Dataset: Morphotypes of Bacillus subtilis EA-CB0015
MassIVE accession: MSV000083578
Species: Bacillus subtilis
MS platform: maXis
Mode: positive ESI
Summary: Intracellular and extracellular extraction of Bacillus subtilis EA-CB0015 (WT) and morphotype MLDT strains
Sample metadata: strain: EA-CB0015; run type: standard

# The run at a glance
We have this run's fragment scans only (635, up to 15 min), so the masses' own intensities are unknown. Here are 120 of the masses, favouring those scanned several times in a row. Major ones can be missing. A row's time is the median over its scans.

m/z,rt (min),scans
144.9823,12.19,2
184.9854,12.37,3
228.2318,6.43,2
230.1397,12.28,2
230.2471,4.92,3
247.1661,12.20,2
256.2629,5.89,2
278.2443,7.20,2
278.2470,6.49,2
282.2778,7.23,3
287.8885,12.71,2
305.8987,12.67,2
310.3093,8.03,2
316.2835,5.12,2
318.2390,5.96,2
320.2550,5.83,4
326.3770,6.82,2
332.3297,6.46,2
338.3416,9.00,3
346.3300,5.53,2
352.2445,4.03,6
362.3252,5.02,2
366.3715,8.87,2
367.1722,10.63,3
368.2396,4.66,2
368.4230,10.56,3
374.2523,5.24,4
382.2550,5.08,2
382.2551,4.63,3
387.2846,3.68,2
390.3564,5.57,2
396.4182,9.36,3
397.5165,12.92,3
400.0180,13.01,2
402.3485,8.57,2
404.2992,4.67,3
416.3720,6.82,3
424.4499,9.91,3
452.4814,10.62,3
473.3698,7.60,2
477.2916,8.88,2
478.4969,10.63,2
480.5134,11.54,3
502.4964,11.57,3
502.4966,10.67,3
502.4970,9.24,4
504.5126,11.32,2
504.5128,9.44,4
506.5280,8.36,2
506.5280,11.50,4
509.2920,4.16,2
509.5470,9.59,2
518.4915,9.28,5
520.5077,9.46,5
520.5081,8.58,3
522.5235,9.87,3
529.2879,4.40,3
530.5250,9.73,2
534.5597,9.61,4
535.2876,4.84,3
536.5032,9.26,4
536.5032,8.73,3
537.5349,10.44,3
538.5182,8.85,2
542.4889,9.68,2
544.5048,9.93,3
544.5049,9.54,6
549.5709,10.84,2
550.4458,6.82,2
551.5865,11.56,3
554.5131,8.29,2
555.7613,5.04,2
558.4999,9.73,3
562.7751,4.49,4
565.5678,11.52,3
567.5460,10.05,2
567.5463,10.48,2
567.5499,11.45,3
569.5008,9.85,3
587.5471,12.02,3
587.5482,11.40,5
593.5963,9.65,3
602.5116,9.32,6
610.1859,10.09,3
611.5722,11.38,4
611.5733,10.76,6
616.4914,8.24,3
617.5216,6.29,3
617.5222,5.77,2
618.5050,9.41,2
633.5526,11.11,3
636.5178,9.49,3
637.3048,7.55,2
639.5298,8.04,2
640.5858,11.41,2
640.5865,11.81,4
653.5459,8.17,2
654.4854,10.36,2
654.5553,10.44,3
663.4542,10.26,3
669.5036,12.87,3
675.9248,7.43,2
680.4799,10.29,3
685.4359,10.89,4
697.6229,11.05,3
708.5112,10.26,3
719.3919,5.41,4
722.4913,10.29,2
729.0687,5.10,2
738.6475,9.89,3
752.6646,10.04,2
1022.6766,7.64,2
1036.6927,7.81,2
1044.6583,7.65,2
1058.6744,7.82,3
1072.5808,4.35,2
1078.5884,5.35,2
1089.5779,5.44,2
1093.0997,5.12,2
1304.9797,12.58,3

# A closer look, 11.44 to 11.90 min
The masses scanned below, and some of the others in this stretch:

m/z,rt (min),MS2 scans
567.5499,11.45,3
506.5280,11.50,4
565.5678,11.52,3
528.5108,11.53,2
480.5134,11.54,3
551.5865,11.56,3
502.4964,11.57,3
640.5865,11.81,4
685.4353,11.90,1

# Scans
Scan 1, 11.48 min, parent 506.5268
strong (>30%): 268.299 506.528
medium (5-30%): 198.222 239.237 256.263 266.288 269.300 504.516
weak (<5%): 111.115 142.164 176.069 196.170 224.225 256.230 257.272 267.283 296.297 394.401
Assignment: [M+H]+ of C34H67NO; a weak lead is N-[(Z)-octadec-9-enyl]hexadecanamide, CCCCCCCCC=CCCCCCCCCNC(=O)CCCCCCCCCCCCCCC or something close to it.
Peak formulas, by exact mass: 506.528 precursor; 268.299 C18H38N+; 256.263 C16H34NO+; 239.237 C16H31O+; 198.222 C13H28N+

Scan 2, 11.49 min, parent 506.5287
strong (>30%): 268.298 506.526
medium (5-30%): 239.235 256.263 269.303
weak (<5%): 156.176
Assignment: [M+H]+ of C34H67NO; a weak lead is N-[(Z)-octadec-9-enyl]hexadecanamide, CCCCCCCCC=CCCCCCCCCNC(=O)CCCCCCCCCCCCCCC or something close to it.
Peak formulas, by exact mass: 506.526 precursor; 268.298 C18H38N+; 256.263 C16H34NO+; 156.176 C10H22N+

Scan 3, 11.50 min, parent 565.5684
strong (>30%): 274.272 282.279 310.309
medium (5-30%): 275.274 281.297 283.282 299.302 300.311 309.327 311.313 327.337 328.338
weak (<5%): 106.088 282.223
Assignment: [M+H]+ of C36H72N2O2; a weak lead is N-[2-(hexadecanoylamino)ethyl]octadecanamide, CCCCCCCCCCCCCCCCCC(=O)NCCNC(=O)CCCCCCCCCCCCCCC or something close to it. This scan alone may not settle the call.
Peak formulas, by exact mass: 327.337 C20H43N2O+; 310.309 C20H40NO+; 309.327 C20H41N2+; 282.279 C18H36NO+; 281.297 C18H37N2+

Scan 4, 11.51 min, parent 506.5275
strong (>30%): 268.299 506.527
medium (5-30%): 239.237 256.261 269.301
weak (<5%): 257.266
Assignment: [M+H]+ of C34H67NO; a weak lead is N-[(Z)-octadec-9-enyl]hexadecanamide, CCCCCCCCC=CCCCCCCCCNC(=O)CCCCCCCCCCCCCCC or something close to it.
Peak formulas, by exact mass: 506.527 precursor; 268.299 C18H38N+; 239.237 C16H31O+

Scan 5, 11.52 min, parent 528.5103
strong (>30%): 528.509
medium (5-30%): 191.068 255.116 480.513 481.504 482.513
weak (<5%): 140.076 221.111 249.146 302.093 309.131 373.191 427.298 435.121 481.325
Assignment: Comes out with scan 1, and together they fit one molecule, C34H67NO, as [M+H]+ there and [M+Na]+ here. That would make the ion C34H67NNaO+.

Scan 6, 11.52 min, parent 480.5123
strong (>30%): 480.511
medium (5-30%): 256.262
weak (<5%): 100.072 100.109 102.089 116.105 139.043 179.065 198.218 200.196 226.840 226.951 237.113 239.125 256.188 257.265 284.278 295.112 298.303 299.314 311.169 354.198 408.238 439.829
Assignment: Ion formula probably C32H66NO+.
Structure candidates for C32H65NO [M+H]+, most likely first: N-hexadecylhexadecanamide, CCCCCCCCCCCCCCCCNC(=O)CCCCCCCCCCCCCCC, p=38%; something else, p=62%
Peak formulas, by exact mass: 480.511 precursor; 256.262 C16H34NO+

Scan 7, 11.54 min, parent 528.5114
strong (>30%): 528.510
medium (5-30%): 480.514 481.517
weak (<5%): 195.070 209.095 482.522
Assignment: Comes out with scan 1, and the two masses fit one molecule, C34H67NO, as [M+H]+ there and [M+Na]+ here. The ion is then C34H67NNaO+.

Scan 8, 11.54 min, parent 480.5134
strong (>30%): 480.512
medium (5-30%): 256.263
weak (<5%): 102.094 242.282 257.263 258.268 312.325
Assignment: [M+H]+ of C32H65NO; a weak lead is N-hexadecylhexadecanamide, CCCCCCCCCCCCCCCCNC(=O)CCCCCCCCCCCCCCC or something close to it.
Peak formulas, by exact mass: 480.512 precursor; 312.325 C20H42NO+; 256.263 C16H34NO+

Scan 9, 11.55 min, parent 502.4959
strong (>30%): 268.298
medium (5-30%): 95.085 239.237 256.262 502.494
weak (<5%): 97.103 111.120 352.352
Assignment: Appears at about the same time as scan 8, and the two masses fit one molecule, C32H65NO, as [M+H]+ there and [M+Na]+ here. [M+Na]+ of C32H65NO; a weak lead is N-hexadecylhexadecanamide, CCCCCCCCCCCCCCCCNC(=O)CCCCCCCCCCCCCCC or something close to it. This ion alone may not settle the call.
Peak formulas, by exact mass: 502.494 precursor; 268.298 C18H38N+; 256.262 C16H34NO+; 239.237 C16H31O+; 95.085 C7H11+

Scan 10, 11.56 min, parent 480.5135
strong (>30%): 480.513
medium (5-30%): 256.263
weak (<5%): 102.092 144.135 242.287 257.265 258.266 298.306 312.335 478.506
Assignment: [M+H]+ of C32H65NO; a weak lead is N-hexadecylhexadecanamide, CCCCCCCCCCCCCCCCNC(=O)CCCCCCCCCCCCCCC or something close to it.
Peak formulas, by exact mass: 256.263 C16H34NO+; 242.287 C16H36N+; 102.092 C5H12NO+

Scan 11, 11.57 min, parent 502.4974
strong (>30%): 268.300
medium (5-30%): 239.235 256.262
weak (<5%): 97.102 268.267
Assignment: Comes out with scan 8, and together they fit one molecule, C32H65NO, as [M+H]+ there and [M+Na]+ here. [M+Na]+ of C32H65NO; a weak lead is N-hexadecylhexadecanamide, CCCCCCCCCCCCCCCCNC(=O)CCCCCCCCCCCCCCC or something close to it. This ion alone may not settle the call.
Peak formulas, by exact mass: 268.300 C18H38N+

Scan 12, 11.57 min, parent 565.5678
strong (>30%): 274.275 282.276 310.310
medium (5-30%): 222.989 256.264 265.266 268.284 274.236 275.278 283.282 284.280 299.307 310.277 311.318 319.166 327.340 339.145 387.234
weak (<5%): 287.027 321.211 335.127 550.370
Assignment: Likely N-[2-(hexadecanoylamino)ethyl]octadecanamide, CCCCCCCCCCCCCCCCCC(=O)NCCNC(=O)CCCCCCCCCCCCCCC or a close isomer (C36H72N2O2, [M+H]+). This scan alone may not settle the call.
Peak formulas, by exact mass: 327.340 C20H43N2O+; 310.310 C20H40NO+; 310.277 C19H36NO2+; 299.307 C18H39N2O+; 274.275 C16H36NO2+; 265.266 C17H33N2+; 256.264 C16H34NO+

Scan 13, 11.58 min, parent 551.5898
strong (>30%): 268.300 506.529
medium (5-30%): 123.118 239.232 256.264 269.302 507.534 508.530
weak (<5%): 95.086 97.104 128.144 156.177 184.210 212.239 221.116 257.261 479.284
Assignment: C36H75N2O+; most likely C36H74N2O as [M+H]+. No structure assigned.
Structure candidates for C36H74N2O [M+H]+, most likely first: N-[18-(ethylamino)octadecyl]hexadecanamide, CCCCCCCCCCCCCCCC(=O)NCCCCCCCCCCCCCCCCCCNCC, p=10%; something else, p=90%
Peak formulas, by exact mass: 506.529 C34H68NO+ (loss of C2H7N); 268.300 C18H38N+; 256.264 C16H34NO+; 123.118 C9H15+

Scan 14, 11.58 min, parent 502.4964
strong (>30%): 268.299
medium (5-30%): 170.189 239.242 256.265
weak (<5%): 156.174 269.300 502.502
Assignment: Elutes with scan 8, and the two masses fit one molecule, C32H65NO, as [M+H]+ there and [M+Na]+ here. [M+Na]+ of C32H65NO; a weak lead is N-hexadecylhexadecanamide, CCCCCCCCCCCCCCCCNC(=O)CCCCCCCCCCCCCCC or something close to it. This ion alone may not settle the call.
Peak formulas, by exact mass: 502.502 precursor; 268.299 C18H38N+; 256.265 C16H34NO+; 170.189 C11H24N+

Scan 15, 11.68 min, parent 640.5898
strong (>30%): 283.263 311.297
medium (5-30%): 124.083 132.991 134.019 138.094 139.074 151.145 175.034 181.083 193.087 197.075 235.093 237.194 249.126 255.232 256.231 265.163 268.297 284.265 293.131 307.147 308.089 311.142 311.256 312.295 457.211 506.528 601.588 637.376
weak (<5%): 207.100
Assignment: Ion formula probably C39H78NO5+. This scan alone may not settle the call.
Peak formulas, by exact mass: 506.528 C34H68NO+; 311.297 C20H39O2+; 283.263 C18H35O2+; 255.232 C16H31O2+; 193.087 C11H13O3+

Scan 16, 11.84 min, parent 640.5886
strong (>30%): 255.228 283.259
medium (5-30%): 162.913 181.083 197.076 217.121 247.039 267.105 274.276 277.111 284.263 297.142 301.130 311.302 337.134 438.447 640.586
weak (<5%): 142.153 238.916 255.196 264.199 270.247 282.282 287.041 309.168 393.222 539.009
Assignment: Ion formula probably C39H78NO5+. This scan alone may not settle the call. Much of the strong signal is not assigned to this ion.

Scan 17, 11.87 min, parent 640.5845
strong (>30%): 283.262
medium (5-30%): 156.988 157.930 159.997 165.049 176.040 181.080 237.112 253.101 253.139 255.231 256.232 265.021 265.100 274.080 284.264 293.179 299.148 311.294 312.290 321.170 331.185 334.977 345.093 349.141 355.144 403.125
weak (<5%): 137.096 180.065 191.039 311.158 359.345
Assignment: Ion formula probably C39H78NO5+.
Peak formulas, by exact mass: 312.290 C19H38NO2+; 311.294 C20H39O2+; 283.262 C18H35O2+; 255.231 C16H31O2+; 137.096 C9H13O+

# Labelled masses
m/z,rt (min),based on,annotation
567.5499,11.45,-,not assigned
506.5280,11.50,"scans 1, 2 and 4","tentatively N-[(Z)-octadec-9-enyl]hexadecanamide or an isomer, C34H67NO [M+H]+"
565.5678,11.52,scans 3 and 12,"likely N-[2-(hexadecanoylamino)ethyl]octadecanamide or an isomer, C36H72N2O2 [M+H]+, usually a lab contaminant"
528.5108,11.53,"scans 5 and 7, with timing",probably [M+Na]+ of the molecule that gives 506.5280 (tentatively N-[(Z)-octadec-9-enyl]hexadecanamide or an isomer)
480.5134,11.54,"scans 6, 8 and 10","tentatively N-hexadecylhexadecanamide or an isomer, C32H65NO [M+H]+, usually a lab contaminant"
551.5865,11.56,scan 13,probably C36H74N2O [M+H]+
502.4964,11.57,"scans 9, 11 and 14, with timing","probably [M+Na]+ of the molecule that gives 480.5134 (tentatively N-hexadecylhexadecanamide or an isomer), usually a lab contaminant"
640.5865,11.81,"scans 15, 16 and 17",tentatively C39H78NO5+
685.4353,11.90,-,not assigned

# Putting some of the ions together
- At 11.50 min, 2 masses probably come from one molecule, tentatively N-[(Z)-octadec-9-enyl]hexadecanamide or an isomer (C34H67NO): 506.5280 [M+H]+ and 528.5108 [M+Na]+.
- At 11.54 min, 2 masses probably come from one molecule, tentatively N-hexadecylhexadecanamide or an isomer (C32H65NO), usually a lab contaminant: 480.5134 [M+H]+ and 502.4964 [M+Na]+.